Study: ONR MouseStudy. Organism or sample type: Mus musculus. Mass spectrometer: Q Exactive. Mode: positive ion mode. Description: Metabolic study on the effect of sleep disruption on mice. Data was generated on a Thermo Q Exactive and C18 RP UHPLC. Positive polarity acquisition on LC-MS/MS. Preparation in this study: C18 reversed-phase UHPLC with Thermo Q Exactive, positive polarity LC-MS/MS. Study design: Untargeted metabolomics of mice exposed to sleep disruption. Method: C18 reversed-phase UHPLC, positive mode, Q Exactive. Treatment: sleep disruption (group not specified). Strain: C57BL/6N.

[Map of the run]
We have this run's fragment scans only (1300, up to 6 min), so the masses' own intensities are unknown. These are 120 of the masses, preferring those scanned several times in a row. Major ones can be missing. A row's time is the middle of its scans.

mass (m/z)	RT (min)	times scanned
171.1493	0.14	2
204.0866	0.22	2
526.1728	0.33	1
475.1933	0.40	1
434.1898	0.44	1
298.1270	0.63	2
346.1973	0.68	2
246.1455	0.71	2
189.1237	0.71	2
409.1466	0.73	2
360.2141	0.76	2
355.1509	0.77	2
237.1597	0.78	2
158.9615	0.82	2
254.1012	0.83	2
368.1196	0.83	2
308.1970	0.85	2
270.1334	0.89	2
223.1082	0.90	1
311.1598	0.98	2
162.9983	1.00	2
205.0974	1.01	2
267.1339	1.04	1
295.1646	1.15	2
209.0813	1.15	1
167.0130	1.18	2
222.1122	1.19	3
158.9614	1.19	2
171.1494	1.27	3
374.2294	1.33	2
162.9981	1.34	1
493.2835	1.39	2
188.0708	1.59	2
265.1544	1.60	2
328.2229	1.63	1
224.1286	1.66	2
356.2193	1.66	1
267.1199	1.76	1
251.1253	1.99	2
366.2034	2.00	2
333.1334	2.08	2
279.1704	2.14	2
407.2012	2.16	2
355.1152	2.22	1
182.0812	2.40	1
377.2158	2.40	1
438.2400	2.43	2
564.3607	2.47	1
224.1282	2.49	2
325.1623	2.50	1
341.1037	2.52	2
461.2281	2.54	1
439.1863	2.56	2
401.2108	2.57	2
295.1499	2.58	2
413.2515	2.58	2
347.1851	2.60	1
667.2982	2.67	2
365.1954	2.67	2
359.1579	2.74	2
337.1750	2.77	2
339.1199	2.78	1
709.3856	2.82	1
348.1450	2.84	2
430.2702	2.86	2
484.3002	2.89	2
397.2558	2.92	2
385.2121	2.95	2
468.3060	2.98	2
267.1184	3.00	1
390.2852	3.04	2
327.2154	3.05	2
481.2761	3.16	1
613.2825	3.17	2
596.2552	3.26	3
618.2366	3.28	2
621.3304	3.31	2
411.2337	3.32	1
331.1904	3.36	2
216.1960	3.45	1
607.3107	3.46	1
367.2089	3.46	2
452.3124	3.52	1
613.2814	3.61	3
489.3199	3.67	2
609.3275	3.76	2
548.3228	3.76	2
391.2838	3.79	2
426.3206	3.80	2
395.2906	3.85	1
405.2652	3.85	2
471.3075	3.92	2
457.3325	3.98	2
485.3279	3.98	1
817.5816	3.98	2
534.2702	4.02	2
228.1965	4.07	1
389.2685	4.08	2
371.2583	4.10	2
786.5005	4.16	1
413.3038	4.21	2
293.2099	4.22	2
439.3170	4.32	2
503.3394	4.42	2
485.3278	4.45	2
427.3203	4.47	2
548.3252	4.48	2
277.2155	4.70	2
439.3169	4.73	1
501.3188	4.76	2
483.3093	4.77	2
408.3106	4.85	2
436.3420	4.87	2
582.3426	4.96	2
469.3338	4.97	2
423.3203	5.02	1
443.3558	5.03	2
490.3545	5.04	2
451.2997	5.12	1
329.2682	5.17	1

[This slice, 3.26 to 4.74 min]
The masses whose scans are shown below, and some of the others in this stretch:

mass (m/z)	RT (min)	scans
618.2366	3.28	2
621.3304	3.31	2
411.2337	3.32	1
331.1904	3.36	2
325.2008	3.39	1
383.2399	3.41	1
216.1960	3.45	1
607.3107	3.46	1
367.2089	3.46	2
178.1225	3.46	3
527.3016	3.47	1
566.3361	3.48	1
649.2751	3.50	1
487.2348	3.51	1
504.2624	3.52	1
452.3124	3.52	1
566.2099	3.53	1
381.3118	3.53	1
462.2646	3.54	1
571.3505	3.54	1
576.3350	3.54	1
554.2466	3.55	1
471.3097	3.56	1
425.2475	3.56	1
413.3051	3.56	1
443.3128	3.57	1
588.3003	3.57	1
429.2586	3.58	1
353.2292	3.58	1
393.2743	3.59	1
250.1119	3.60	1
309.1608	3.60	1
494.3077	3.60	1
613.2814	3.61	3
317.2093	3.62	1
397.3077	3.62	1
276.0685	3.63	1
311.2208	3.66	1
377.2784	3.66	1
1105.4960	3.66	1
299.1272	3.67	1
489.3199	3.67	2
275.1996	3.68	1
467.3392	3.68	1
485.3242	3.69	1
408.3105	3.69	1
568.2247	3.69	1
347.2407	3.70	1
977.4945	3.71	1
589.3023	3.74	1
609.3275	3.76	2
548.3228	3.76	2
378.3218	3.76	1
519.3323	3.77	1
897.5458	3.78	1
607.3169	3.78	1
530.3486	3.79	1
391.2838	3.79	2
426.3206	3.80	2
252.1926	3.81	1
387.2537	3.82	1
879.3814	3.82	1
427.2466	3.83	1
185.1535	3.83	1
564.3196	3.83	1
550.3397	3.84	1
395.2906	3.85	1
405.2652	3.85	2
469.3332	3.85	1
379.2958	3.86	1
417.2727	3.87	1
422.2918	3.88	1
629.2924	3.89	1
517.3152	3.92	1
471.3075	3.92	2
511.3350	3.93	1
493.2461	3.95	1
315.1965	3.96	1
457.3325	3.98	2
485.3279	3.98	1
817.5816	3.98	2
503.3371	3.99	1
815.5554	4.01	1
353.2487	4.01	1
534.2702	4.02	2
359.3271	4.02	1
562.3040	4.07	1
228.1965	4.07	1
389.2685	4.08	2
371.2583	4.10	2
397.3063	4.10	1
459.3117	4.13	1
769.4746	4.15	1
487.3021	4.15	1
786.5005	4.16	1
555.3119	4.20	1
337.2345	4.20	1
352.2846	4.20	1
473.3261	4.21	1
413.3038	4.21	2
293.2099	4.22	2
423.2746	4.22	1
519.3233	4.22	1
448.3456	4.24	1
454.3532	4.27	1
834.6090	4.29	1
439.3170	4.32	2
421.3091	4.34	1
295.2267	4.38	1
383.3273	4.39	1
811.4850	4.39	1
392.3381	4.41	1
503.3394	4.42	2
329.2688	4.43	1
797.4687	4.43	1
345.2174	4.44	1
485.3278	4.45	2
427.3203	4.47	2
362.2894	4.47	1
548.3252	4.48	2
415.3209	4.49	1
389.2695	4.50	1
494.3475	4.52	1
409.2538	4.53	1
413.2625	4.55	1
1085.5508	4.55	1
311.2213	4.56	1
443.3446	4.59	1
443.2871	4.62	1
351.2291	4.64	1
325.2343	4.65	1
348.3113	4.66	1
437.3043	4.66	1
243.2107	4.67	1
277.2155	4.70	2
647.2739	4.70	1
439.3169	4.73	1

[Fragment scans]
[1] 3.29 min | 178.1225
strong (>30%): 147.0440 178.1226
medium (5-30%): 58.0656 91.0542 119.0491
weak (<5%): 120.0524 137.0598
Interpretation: C11H16NO+; most likely C11H16NO as [M]+. No structure assigned. Some main peaks are unassigned, so the spectrum may be mixed.

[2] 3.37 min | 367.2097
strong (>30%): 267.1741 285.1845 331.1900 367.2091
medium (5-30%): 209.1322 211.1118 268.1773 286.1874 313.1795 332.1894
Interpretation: C20H31O6+; most likely C20H30O6 as [M+H]+. No structure assigned. A better scan would help confirm this.
Fragment ions: m/z 267.1741 C19H23O+; m/z 285.1845 C19H25O2+; m/z 313.1795 C20H25O3+; m/z 331.1900 C20H27O4+; m/z 367.2091 C20H31O6+ precursor

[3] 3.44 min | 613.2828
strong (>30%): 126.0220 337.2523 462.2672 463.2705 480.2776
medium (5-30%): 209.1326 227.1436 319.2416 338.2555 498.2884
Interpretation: Tentatively 3-Sulfocholyltaurine, CC(CCC(=O)NCCS(=O)(=O)O)C1CCC2C3C(O)CC4CC(OS(=O)(=O)O)CCC4(C)C3CC(O)C12C or a related isomer (C26H45NO10S2, [M+NH4]+).
Fragment ions: m/z 126.0220 C2H8NO3S+; m/z 227.1436 C16H19O+; m/z 462.2672 C22H40NO9+
Chance of each structure for C26H45NO10S2 [M+NH4]+: 3-Sulfocholyltaurine, CC(CCC(=O)NCCS(=O)(=O)O)C1CCC2C3C(O)CC4CC(OS(=O)(=O)O)CCC4(C)C3CC(O)C12C, p=28%; CC(CCC(=O)NCCS(=O)(=O)O)C1CCC2C3C(OS(=O)(=O)O)CC4CC(O)CCC4(C)C3CC(O)C12C, p=14%; CC(CCC(=O)NCCS(=O)(=O)O)C1CCC2C3C(O)CC4CC(O)CCC4(C)C3CC(OS(=O)(=O)O)C12C (in silico), p=3%; none of these, p=55%

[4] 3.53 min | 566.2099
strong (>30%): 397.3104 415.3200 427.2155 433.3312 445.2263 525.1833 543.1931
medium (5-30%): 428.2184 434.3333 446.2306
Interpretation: Tentative composition C31H33O10+. What was isolated is the M+1 isotope of that ion.

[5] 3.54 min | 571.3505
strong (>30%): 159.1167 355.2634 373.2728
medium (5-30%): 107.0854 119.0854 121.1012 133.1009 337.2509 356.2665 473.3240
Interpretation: C30H51O10+; most likely C30H50O10 as [M+H]+. No structure assigned.
Fragment ions: m/z 107.0854 C8H11+; m/z 119.0854 C9H11+; m/z 159.1167 C12H15+; m/z 373.2728 C24H37O3+; m/z 473.3240 C29H45O5+
Chance of each structure for C30H50O10 [M+H]+: CC(CCC(=O)O)C1CCC2C3C(O)C(O)C4CC(OC5OC(CO)C(O)C(O)C5O)CCC4(C)C3CCC12C, p=10%; CC(CCC(=O)O)C1CCC2C3C(O)C(OC4OC(CO)C(O)C(O)C4O)C4CC(O)CCC4(C)C3CCC12C (in silico), p=6%; none of these, p=84%

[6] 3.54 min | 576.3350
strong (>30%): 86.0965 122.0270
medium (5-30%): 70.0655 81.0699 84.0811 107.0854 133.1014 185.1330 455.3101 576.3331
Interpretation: Low-mass fragments fit 107.0854 C8H11+, 86.0965 C5H12N+, 84.0811 C5H10N+, 81.0699 C6H9+, 70.0655 C4H8N+. Often a marker: 86.0965 (leucine or isoleucine immonium), 70.0655 (proline immonium); isomers are possible. Tentative formulas, best first: C32H50NO6S+ 0.30.

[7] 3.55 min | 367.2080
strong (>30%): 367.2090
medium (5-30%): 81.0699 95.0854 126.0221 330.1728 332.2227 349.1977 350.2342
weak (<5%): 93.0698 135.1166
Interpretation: Tentative composition C18H32NaO6+.
Fragment ions: m/z 81.0699 C6H9+; m/z 93.0698 C7H9+; m/z 95.0854 C7H11+; m/z 135.1166 C10H15+; m/z 349.1977 C18H30NaO5+; m/z 367.2090 C18H32NaO6+ precursor

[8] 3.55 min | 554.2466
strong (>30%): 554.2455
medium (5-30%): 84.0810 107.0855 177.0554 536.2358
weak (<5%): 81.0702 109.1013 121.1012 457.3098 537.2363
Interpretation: Mass differences fit H2O to 536.2358. Low-mass fragments fit 109.1013 C8H13+, 107.0855 C8H11+, 84.0810 C5H10N+, 81.0702 C6H9+. Often a marker: 84.0810 (lysine or pipecolate immonium); isomers are possible.

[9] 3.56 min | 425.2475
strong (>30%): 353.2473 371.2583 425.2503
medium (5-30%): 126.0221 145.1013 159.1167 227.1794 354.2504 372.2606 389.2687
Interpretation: Low-mass fragments fit 159.1167 C12H15+, 145.1013 C11H13+.

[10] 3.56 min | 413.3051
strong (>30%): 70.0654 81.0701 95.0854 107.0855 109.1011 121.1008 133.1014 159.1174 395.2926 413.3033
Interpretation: Low-mass fragments fit 159.1174 C12H15+, 109.1011 C8H13+, 107.0855 C8H11+, 95.0854 C7H11+, 81.0701 C6H9+, 70.0654 C4H8N+. Often a marker: 70.0654 (proline immonium); isomers are possible.

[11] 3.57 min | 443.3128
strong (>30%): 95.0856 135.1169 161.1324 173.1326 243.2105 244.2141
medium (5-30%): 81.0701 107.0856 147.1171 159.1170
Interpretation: Low-mass fragments fit 173.1326 C13H17+, 161.1324 C12H17+, 159.1170 C12H15+, 147.1171 C11H15+, 135.1169 C10H15+, 107.0856 C8H11+, 95.0856 C7H11+, 81.0701 C6H9+. Tentative formulas, best first: C23H43N2O6+ 0.11.

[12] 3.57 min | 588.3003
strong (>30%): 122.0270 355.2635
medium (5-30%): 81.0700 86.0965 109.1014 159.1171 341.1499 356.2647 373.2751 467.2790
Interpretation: Low-mass fragments fit 159.1171 C12H15+, 109.1014 C8H13+, 86.0965 C5H12N+, 81.0700 C6H9+. Often a marker: 86.0965 (leucine or isoleucine immonium); isomers are possible.

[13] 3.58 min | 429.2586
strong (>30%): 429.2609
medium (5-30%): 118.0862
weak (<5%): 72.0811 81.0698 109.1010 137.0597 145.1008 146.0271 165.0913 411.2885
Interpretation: Low-mass fragments fit 145.1008 C11H13+, 118.0862 C5H12NO2+, 109.1010 C8H13+, 81.0698 C6H9+, 72.0811 C4H10N+.

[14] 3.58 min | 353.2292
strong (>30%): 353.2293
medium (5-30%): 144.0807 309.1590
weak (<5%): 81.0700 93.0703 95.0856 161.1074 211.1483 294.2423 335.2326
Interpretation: C18H34NaO5+; most likely C18H34O5 as [M+Na]+. No structure assigned.

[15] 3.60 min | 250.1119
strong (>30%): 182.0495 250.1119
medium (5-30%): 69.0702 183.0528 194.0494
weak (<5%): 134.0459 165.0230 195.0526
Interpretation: Tentatively N-(3-methylbut-2-enyl)-2-methylsulfanyl-7H-purin-6-amine, CSc1nc(NCC=C(C)C)c2[nH]cnc2n1 (C11H15N5S, [M+H]+).
Fragment ions: m/z 69.0702 C5H9+; m/z 182.0495 C6H8N5S+; m/z 194.0494 C7H8N5S+; m/z 250.1119 C11H16N5S+ precursor
Chance of each structure for C11H15N5S [M+H]+: N-(3-methylbut-2-enyl)-2-methylsulfanyl-7H-purin-6-amine, CSc1nc(NCC=C(C)C)c2[nH]cnc2n1, p=62%; none of these, p=38%

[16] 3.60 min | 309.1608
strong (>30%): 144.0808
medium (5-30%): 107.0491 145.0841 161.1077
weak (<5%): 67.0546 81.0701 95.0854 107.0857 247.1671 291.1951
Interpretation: Tentative composition C19H21N2O2+.
Fragment ions: m/z 107.0491 C7H7O+; m/z 144.0808 C10H10N+; m/z 161.1077 C10H13N2+

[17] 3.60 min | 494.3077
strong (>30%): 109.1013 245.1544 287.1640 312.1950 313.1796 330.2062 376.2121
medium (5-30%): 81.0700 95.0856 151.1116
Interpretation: C27H44NO7+; most likely C27H43NO7 as [M+H]+. No structure assigned.
Fragment ions: m/z 81.0700 C6H9+; m/z 95.0856 C7H11+; m/z 109.1013 C8H13+; m/z 151.1116 C10H15O+; m/z 245.1544 C16H21O2+; m/z 287.1640 C18H23O3+; m/z 312.1950 C17H28O5+•; m/z 330.2062 C20H28NO3+; m/z 376.2121 C21H30NO5+

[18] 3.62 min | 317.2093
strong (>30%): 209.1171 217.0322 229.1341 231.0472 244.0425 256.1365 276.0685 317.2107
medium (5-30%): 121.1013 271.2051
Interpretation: C20H29O3+; most likely C20H28O3 as [M+H]+. No structure assigned.

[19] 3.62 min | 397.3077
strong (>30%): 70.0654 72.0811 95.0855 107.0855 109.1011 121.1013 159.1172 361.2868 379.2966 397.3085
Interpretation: C22H41N2O4+; most likely C22H40N2O4 as [M+H]+. No structure assigned.
Fragment ions: m/z 70.0654 C4H8N+; m/z 72.0811 C4H10N+; m/z 95.0855 C7H11+; m/z 107.0855 C8H11+; m/z 109.1011 C8H13+; m/z 159.1172 C12H15+; m/z 361.2868 C22H37N2O2+; m/z 379.2966 C22H39N2O3+; m/z 397.3085 C22H41N2O4+ precursor

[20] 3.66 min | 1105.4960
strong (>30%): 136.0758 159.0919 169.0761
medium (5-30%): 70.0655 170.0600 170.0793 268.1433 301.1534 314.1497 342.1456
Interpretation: Low-mass fragments fit 159.0919 C10H11N2+, 70.0655 C4H8N+. Often a marker: 159.0919 (tryptophan immonium), 70.0655 (proline immonium); isomers are possible.

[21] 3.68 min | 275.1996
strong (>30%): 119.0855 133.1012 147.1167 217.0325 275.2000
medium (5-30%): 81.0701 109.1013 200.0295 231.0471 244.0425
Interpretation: Composition C18H27O2+; not identified further.
Fragment ions: m/z 81.0701 C6H9+; m/z 109.1013 C8H13+; m/z 119.0855 C9H11+; m/z 147.1167 C11H15+; m/z 275.2000 C18H27O2+ precursor

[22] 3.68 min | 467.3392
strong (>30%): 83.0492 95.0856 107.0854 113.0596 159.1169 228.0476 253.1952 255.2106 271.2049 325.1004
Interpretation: Low-mass fragments fit 159.1169 C12H15+, 107.0854 C8H11+, 95.0856 C7H11+.

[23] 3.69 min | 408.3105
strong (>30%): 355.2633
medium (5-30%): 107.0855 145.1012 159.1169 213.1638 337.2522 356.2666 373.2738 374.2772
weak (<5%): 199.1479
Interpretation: Tentatively 7alpha-hydroxy-3-oxo-5beta-cholan-24-oate, CC(CCC(=O)O)C1CCC2C3C(O)CC4CC(=O)CCC4(C)C3CCC12C or a related isomer (C24H38O4, [M+NH4]+).
Fragment ions: m/z 107.0855 C8H11+; m/z 145.1012 C11H13+; m/z 159.1169 C12H15+; m/z 199.1479 C15H19+; m/z 213.1638 C16H21+; m/z 337.2522 C24H33O+; m/z 355.2633 C24H35O2+; m/z 373.2738 C24H37O3+

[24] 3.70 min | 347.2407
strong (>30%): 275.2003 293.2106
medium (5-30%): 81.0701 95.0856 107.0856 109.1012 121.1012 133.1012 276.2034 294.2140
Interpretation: C18H35O6+; most likely C18H34O6 as [M+H]+. No structure assigned.
Fragment ions: m/z 81.0701 C6H9+; m/z 95.0856 C7H11+; m/z 107.0856 C8H11+; m/z 109.1012 C8H13+; m/z 275.2003 C18H27O2+; m/z 293.2106 C18H29O3+

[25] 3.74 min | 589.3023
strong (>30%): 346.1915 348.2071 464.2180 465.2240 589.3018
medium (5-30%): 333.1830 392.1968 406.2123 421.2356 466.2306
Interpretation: C33H41N4O6+; most likely C33H40N4O6 as [M+H]+. No structure assigned.
Fragment ions: m/z 333.1830 C21H23N3O+•; m/z 346.1915 C22H24N3O+; m/z 348.2071 C22H26N3O+; m/z 392.1968 C23H26N3O3+; m/z 406.2123 C24H28N3O3+; m/z 464.2180 C26H30N3O5+; m/z 465.2240 C26H31N3O5+•; m/z 589.3018 C33H41N4O6+ precursor
Chance of each structure for C33H40N4O6 [M+H]+: CC=C1C(=CC2=NC(=Cc3[nH]c(CC4NC(=O)C(CC)=C4C)c(C)c3CCC(=O)O)C(CCC(=O)O)=C2C)NC(=O)C1C (in silico), p=10%; none of these, p=90%

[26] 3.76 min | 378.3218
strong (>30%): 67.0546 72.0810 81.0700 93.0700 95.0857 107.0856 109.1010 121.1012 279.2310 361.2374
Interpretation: Low-mass fragments fit 109.1010 C8H13+, 107.0856 C8H11+, 95.0857 C7H11+, 93.0700 C7H9+, 81.0700 C6H9+, 72.0810 C4H10N+, 67.0546 C5H7+.

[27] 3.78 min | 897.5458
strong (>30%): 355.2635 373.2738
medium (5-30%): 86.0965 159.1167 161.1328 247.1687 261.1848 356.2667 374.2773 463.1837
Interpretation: Tentative composition C48H78N2NaO12+. Another ion of the same compound would help confirm this.
Fragment ions: m/z 86.0965 C5H12N+; m/z 159.1167 C12H15+; m/z 161.1328 C12H17+; m/z 247.1687 C16H23O2+; m/z 261.1848 C17H25O2+; m/z 355.2635 C24H35O2+; m/z 373.2738 C24H37O3+

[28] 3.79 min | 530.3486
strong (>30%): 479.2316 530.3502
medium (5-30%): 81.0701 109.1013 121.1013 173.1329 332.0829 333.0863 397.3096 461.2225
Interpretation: Tentative composition C28H52NO6S+. A better scan would help confirm this.
Fragment ions: m/z 81.0701 C6H9+; m/z 109.1013 C8H13+; m/z 173.1329 C13H17+; m/z 397.3096 C27H41O2+; m/z 530.3502 C28H52NO6S+ precursor

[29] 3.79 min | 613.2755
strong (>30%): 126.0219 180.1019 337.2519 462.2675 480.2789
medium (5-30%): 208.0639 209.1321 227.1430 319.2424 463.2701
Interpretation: Unknown.

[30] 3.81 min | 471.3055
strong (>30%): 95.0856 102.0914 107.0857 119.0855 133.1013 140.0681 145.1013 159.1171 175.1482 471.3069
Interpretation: Low-mass fragments fit 159.1171 C12H15+, 145.1013 C11H13+, 119.0855 C9H11+, 107.0857 C8H11+, 95.0856 C7H11+.

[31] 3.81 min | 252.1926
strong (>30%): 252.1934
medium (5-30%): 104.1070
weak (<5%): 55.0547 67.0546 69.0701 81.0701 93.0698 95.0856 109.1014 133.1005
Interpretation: Tentative composition C13H27NNaO2+.
Fragment ions: m/z 55.0547 C4H7+; m/z 67.0546 C5H7+; m/z 69.0701 C5H9+; m/z 81.0701 C6H9+; m/z 93.0698 C7H9+; m/z 95.0856 C7H11+; m/z 104.1070 C5H14NO+; m/z 109.1014 C8H13+; m/z 252.1934 C13H27NNaO2+ precursor

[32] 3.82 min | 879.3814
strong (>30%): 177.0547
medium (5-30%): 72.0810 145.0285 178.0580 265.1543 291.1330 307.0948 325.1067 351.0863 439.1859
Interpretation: C48H55N4O12+; most likely C48H54N4O12 as [M+H]+. No structure assigned.
Fragment ions: m/z 72.0810 C4H10N+; m/z 145.0285 C9H5O2+; m/z 177.0547 C10H9O3+; m/z 265.1543 C14H21N2O3+; m/z 291.1330 C15H19N2O4+; m/z 439.1859 C24H27N2O6+

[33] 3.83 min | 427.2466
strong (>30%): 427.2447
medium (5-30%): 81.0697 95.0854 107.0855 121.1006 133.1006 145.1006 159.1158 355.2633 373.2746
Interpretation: Low-mass fragments fit 145.1006 C11H13+, 107.0855 C8H11+, 95.0854 C7H11+, 81.0697 C6H9+.

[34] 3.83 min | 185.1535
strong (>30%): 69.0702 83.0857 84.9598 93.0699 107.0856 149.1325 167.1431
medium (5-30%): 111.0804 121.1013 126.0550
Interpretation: Likely delta-Undecalactone, CCCCCCC1CCCC(=O)O1 or a close isomer (C11H20O2, [M+H]+).
Fragment ions: m/z 69.0702 C5H9+; m/z 83.0857 C6H11+; m/z 93.0699 C7H9+; m/z 107.0856 C8H11+; m/z 111.0804 C7H11O+; m/z 149.1325 C11H17+; m/z 167.1431 C11H19O+
Chance of each structure: delta-Undecalactone, CCCCCCC1CCCC(=O)O1 as [M+H]+, p=31%; 11-hydroxyundecanoic acid, O=C(O)CCCCCCCCCCO as [M+H-H2O]+, p=6%; CCCCCCC1(C)CCC(=O)O1 as [M+H]+, p=4%; none of these, p=59%

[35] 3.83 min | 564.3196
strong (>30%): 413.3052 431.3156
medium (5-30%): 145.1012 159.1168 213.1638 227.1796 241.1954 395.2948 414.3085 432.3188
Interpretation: C27H50NO9S+; most likely C27H46O9S as [M+NH4]+. No structure assigned.

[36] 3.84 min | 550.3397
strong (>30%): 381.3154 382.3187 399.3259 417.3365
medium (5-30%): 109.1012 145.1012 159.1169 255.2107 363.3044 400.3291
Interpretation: Composition C27H52NO8S+; not identified further.

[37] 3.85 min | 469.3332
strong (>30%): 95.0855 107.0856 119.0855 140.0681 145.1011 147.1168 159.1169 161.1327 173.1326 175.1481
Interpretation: Low-mass fragments fit 173.1326 C13H17+, 161.1327 C12H17+, 159.1169 C12H15+, 147.1168 C11H15+, 145.1011 C11H13+, 119.0855 C9H11+, 107.0856 C8H11+, 95.0855 C7H11+.

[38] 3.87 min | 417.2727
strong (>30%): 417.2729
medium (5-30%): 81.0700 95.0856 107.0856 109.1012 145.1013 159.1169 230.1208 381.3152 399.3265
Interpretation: C22H38N2NaO4+; most likely C22H38N2O4 as [M+Na]+. No structure assigned. Another ion of the same compound would help confirm this.
Fragment ions: m/z 81.0700 C6H9+; m/z 95.0856 C7H11+; m/z 107.0856 C8H11+; m/z 109.1012 C8H13+; m/z 145.1013 C11H13+; m/z 159.1169 C12H15+; m/z 417.2729 C22H38N2NaO4+ precursor

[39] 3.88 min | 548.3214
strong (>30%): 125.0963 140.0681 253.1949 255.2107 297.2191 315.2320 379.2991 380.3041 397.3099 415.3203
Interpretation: Tentative composition C27H50NO8S+. Likely class: Steroids and steroid derivatives.
Fragment ions: m/z 125.0963 C8H13O+; m/z 253.1949 C19H25+; m/z 255.2107 C19H27+

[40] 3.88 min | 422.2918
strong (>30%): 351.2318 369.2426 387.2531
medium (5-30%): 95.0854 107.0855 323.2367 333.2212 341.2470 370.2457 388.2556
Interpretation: Tentatively 3a-7,12-diketo-cholanic-acid, CC(CCC(=O)O)C1CCC2C3C(=O)CC4CC(O)CCC4(C)C3CC(=O)C12C or a related isomer (C24H36O5, [M+NH4]+). Likely class: Steroids and steroid derivatives.
Fragment ions: m/z 95.0854 C7H11+; m/z 107.0855 C8H11+; m/z 323.2367 C23H31O+; m/z 333.2212 C24H29O+; m/z 341.2470 C23H33O2+; m/z 351.2318 C24H31O2+; m/z 369.2426 C24H33O3+; m/z 387.2531 C24H35O4+
Chance of each structure for C24H36O5 [M+NH4]+: 3a-7,12-diketo-cholanic-acid, CC(CCC(=O)O)C1CCC2C3C(=O)CC4CC(O)CCC4(C)C3CC(=O)C12C, p=34%; 3alpha-Hydroxy-1,7-dioxo-5beta-cholan-24-oic Acid, CC(CCC(=O)O)C1CCC2C3C(=O)CC4CC(O)CC(=O)C4(C)C3CCC12C, p=5%; CC(CCC(=O)O)C1CCC2C3CC(=O)C4CC(=O)CCC4(C)C3CC(O)C12C, p=3%; none of these, p=58%

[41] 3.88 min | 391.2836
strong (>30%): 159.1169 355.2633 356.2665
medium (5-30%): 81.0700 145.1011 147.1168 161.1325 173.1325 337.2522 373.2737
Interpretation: Likely cholic acid, CC(CCC(=O)O)C1CCC2C3C(O)CC4CC(O)CCC4(C)C3CC(O)C12C or a close isomer (C24H40O5, [M+H-H2O]+).
Fragment ions: m/z 81.0700 C6H9+; m/z 145.1011 C11H13+; m/z 147.1168 C11H15+; m/z 159.1169 C12H15+; m/z 161.1325 C12H17+; m/z 173.1325 C13H17+; m/z 337.2522 C24H33O+; m/z 355.2633 C24H35O2+; m/z 373.2737 C24H37O3+
Chance of each structure: cholic acid, CC(CCC(=O)O)C1CCC2C3C(O)CC4CC(O)CCC4(C)C3CC(O)C12C as [M+H-H2O]+, p=35%; CC(CCC(=O)O)C1CCC2C3CCC4CC(O)CCC4(C)C34OC4CC12C as [M+H]+, p=4%; 3beta-Hydroxy-11-oxo-5beta-cholan-24-oic Acid, CC(CCC(=O)O)C1CCC2C3CCC4CC(O)CCC4(C)C3C(=O)CC12C as [M+H]+, p=4%; CC(CCC(=O)O)C1CCC2C3C(O)CC4CC(O)CCC4(C)C3C(O)CC12C as [M+H-H2O]+, p=4%; 3alpha,12alpha,15alpha-Trihydroxy-5beta-cholan-24-oic Acid, CC(CCC(=O)O)C1CC(O)C2C3CCC4CC(O)CCC4(C)C3CC(O)C12C as [M+H-H2O]+, p=4%; none of these, p=49%

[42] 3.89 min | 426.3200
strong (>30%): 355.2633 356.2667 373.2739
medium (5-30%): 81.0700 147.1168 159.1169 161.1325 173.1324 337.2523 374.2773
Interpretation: Elutes with scan 41, and together they fit one molecule, C24H40O5, as [M+H-H2O]+ there and [M+NH4]+ here. Going by this scan only: Likely Muricholic acid, CC(CCC(=O)O)C1CCC2C3C(O)C(O)C4CC(O)CCC4(C)C3CCC12C (C24H40O5, [M+NH4]+).
Fragment ions: m/z 81.0700 C6H9+; m/z 147.1168 C11H15+; m/z 159.1169 C12H15+; m/z 161.1325 C12H17+; m/z 173.1324 C13H17+; m/z 337.2523 C24H33O+; m/z 355.2633 C24H35O2+; m/z 373.2739 C24H37O3+
Chance of each structure for C24H40O5 [M+NH4]+: Muricholic acid, CC(CCC(=O)O)C1CCC2C3C(O)C(O)C4CC(O)CCC4(C)C3CCC12C, p=73%; CC(CCC(=O)O)C1CCC2C3C(O)CC4CC(O)CCC4(C)C3C(O)CC12C, p=5%; none of these, p=22%

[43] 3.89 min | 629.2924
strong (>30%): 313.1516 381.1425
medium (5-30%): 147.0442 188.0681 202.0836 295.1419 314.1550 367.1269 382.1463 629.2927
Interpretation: C33H42N4NaO7+; most likely C33H42N4O7 as [M+Na]+. No structure assigned.
Fragment ions: m/z 147.0442 C9H7O2+; m/z 188.0681 C9H11NNaO2+; m/z 202.0836 C10H13NNaO2+; m/z 629.2927 C33H42N4NaO7+ precursor

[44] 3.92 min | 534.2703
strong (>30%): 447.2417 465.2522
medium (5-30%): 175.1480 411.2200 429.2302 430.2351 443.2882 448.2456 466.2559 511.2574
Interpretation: Unknown.

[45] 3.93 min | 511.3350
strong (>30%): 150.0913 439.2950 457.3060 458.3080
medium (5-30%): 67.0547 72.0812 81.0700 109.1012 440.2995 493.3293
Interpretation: Tentative composition C27H47N2O7+. A better scan would help confirm this.
Fragment ions: m/z 67.0547 C5H7+; m/z 72.0812 C4H10N+; m/z 81.0700 C6H9+; m/z 109.1012 C8H13+; m/z 150.0913 C9H12NO+; m/z 439.2950 C27H39N2O3+; m/z 457.3060 C27H41N2O4+; m/z 493.3293 C27H45N2O6+

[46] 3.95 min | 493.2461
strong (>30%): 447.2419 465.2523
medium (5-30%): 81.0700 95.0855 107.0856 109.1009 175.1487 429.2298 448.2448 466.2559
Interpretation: Tentative composition C26H37O9+. A better scan would help confirm this.

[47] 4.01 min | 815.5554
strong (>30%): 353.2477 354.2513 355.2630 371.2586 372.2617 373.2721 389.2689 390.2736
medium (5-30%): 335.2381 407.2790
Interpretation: No annotation.

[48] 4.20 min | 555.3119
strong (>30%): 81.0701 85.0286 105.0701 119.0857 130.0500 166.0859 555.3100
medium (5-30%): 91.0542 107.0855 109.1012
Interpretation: Low-mass fragments fit 130.0500 C5H8NO3+, 119.0857 C9H11+, 109.1012 C8H13+, 107.0855 C8H11+, 105.0701 C8H9+, 91.0542 C7H7+, 85.0286 C4H5O2+, 81.0701 C6H9+. Often a marker: 91.0542 (benzyl or tropylium); isomers are possible.

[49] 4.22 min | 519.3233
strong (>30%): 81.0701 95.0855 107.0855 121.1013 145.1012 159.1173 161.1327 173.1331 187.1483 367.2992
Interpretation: Low-mass fragments fit 173.1331 C13H17+, 161.1327 C12H17+, 159.1173 C12H15+, 145.1012 C11H13+, 107.0855 C8H11+, 95.0855 C7H11+, 81.0701 C6H9+. Tentative formulas, best first: C30H48O5P+ 0.24; C29H47N2O4S+ 0.08.

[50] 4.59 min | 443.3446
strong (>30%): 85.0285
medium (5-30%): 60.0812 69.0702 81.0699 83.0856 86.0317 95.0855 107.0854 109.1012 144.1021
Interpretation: Low-mass fragments fit 144.1021 C7H14NO2+, 109.1012 C8H13+, 107.0854 C8H11+, 95.0855 C7H11+, 85.0285 C4H5O2+, 83.0856 C6H11+, 81.0699 C6H9+, 69.0702 C5H9+, 60.0812 C3H10N+. Often a marker: 85.0285 (the acylcarnitine marker); isomers are possible.

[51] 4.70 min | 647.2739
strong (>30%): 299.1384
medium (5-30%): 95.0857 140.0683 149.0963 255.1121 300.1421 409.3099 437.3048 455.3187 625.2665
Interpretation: Low-mass fragments fit 149.0963 C10H13O+, 95.0857 C7H11+.

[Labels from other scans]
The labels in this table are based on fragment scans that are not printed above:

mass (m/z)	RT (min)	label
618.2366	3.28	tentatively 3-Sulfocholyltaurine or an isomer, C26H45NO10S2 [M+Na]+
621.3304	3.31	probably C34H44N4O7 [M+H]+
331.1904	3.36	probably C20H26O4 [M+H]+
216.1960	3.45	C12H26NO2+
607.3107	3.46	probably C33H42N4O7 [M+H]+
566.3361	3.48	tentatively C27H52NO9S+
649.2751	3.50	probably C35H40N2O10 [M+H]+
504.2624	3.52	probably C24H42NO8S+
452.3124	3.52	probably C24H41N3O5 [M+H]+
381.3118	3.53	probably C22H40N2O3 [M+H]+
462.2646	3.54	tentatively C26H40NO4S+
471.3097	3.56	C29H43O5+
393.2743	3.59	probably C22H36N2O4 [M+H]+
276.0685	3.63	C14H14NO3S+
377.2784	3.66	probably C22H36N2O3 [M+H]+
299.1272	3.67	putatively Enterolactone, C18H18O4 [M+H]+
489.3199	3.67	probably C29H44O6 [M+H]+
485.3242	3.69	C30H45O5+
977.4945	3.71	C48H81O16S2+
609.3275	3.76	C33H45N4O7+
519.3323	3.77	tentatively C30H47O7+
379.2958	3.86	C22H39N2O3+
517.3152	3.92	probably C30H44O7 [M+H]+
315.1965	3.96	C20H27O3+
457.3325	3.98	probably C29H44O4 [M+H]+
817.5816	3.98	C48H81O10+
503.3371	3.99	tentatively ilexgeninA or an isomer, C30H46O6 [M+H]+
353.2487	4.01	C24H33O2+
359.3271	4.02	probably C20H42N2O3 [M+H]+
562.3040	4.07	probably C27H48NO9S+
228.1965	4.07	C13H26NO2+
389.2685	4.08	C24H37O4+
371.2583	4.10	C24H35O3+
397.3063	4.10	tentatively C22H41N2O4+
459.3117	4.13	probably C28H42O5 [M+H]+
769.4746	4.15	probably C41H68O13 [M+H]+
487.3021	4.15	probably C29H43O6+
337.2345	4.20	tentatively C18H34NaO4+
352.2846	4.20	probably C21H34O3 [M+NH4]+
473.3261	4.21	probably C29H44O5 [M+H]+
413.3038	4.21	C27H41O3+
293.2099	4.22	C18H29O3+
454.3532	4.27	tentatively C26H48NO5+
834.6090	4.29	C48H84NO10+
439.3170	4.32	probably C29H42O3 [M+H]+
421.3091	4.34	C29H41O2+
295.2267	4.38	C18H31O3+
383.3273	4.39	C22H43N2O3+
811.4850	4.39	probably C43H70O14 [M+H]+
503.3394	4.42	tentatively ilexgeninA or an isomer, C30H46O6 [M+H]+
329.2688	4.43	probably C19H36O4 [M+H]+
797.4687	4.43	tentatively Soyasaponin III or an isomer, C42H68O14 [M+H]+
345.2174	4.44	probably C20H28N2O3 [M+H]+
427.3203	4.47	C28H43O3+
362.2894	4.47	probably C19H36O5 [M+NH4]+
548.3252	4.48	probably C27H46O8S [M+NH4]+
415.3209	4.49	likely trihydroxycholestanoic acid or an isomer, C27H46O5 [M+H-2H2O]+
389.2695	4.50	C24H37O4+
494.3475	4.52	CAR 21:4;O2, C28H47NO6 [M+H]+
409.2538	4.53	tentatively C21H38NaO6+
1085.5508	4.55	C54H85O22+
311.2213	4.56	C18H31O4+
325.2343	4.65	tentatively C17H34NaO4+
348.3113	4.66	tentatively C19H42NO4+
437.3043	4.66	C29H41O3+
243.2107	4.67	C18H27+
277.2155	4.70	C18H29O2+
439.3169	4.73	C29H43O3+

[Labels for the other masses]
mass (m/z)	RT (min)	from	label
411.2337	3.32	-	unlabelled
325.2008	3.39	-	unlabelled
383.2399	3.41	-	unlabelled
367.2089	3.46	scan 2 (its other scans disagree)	probably C20H30O6 [M+H]+
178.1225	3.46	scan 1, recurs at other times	probably C11H16NO [M]+ (the spectrum may be mixed) (perhaps background, or a peak's tail)
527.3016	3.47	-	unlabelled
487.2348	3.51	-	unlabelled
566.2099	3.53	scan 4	perhaps an isotope peak of C31H33O10+
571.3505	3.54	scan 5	probably C30H50O10 [M+H]+
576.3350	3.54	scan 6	unlabelled
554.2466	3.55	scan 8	unlabelled
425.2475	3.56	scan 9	unlabelled
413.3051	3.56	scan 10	unlabelled
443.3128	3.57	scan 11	unlabelled
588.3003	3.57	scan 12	unlabelled
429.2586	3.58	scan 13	unlabelled
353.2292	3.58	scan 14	probably C18H34O5 [M+Na]+
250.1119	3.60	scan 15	tentatively N-(3-methylbut-2-enyl)-2-methylsulfanyl-7H-purin-6-amine, C11H15N5S [M+H]+
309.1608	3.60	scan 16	tentatively C19H21N2O2+
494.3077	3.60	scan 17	probably C27H43NO7 [M+H]+
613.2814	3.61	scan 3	tentatively 3-Sulfocholyltaurine or an isomer, C26H45NO10S2 [M+NH4]+
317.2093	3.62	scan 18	probably C20H28O3 [M+H]+
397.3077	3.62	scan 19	probably C22H40N2O4 [M+H]+
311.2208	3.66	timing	probably [M+H-2H2O]+ of the molecule that gives 347.2407 (C18H34O6)
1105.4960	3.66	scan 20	unlabelled
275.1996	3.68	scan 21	C18H27O2+
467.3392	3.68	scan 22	unlabelled
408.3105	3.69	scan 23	tentatively 7alpha-hydroxy-3-oxo-5beta-cholan-24-oate or an isomer, C24H38O4 [M+NH4]+
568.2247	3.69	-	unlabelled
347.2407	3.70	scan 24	probably C18H34O6 [M+H]+
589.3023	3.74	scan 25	probably C33H40N4O6 [M+H]+
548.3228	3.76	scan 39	tentatively C27H50NO8S+
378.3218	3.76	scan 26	unlabelled
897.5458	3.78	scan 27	tentatively C48H78N2NaO12+
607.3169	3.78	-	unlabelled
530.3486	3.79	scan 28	tentatively C28H52NO6S+
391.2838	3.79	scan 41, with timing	likely cholic acid or an isomer, C24H40O5 [M+H-H2O]+, though it may just be [M+H-H2O]+ of the molecule that gives 426.3206 (likely Muricholic acid)
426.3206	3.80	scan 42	likely Muricholic acid, C24H40O5 [M+NH4]+
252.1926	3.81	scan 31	tentatively C13H27NNaO2+
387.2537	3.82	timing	probably [M+H-H2O]+ of the molecule that gives 422.2918 (tentatively 3a-7,12-diketo-cholanic-acid or an isomer)
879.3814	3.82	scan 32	probably C48H54N4O12 [M+H]+
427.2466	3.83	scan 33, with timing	probably [M+Na]+ of the molecule that gives 422.2918 (tentatively 3a-7,12-diketo-cholanic-acid or an isomer)
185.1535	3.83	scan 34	likely delta-Undecalactone or an isomer, C11H20O2 [M+H]+
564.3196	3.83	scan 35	probably C27H46O9S [M+NH4]+
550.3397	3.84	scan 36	probably C27H52NO8S+
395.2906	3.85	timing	probably [M+H]+ of the molecule that gives 417.2727 (C22H38N2O4)
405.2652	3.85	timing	probably [M+H]+ of the molecule that gives 422.2918 (tentatively 3a-7,12-diketo-cholanic-acid or an isomer)
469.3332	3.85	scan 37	unlabelled
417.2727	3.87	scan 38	probably C22H38N2O4 [M+Na]+
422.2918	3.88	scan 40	tentatively 3a-7,12-diketo-cholanic-acid or an isomer, C24H36O5 [M+NH4]+
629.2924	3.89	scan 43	probably C33H42N4O7 [M+Na]+
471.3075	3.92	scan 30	unlabelled
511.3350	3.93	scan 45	tentatively C27H47N2O7+
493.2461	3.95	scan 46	tentatively C26H37O9+
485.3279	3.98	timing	probably [M+H-H2O]+ of the molecule that gives 503.3371 (tentatively ilexgeninA or an isomer)
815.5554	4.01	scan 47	unlabelled
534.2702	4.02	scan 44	unlabelled
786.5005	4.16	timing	probably [M+NH4]+ of the molecule that gives 769.4746 (C41H68O13)
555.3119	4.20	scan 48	unlabelled
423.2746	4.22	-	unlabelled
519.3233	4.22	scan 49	unlabelled
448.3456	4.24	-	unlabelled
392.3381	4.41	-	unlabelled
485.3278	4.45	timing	probably [M+H-H2O]+ of the molecule that gives 503.3394 (tentatively ilexgeninA or an isomer)
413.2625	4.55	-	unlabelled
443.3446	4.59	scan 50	unlabelled
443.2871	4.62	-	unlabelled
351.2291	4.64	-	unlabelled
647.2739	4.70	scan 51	unlabelled

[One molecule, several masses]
- At 3.70 min, 2 masses probably come from one molecule, C18H34O6: 347.2407 [M+H]+ and 311.2208 [M+H-2H2O]+.
- At 3.87 min, 2 masses probably come from one molecule, C22H38N2O4: 417.2727 [M+Na]+ and 395.2906 [M+H]+.
- At 3.88 min, 4 masses probably come from one molecule, tentatively 3a-7,12-diketo-cholanic-acid or an isomer (C24H36O5): 422.2918 [M+NH4]+, 405.2652 [M+H]+, 427.2466 [M+Na]+ and 387.2537 [M+H-H2O]+.
- At 3.99 min, 2 masses probably come from one molecule, tentatively ilexgeninA or an isomer (C30H46O6): 503.3371 [M+H]+ and 485.3279 [M+H-H2O]+.
- At 4.15 min, 2 masses probably come from one molecule, C41H68O13: 769.4746 [M+H]+ and 786.5005 [M+NH4]+.
- At 4.42 min, 2 masses probably come from one molecule, tentatively ilexgeninA or an isomer (C30H46O6): 503.3394 [M+H]+ and 485.3278 [M+H-H2O]+.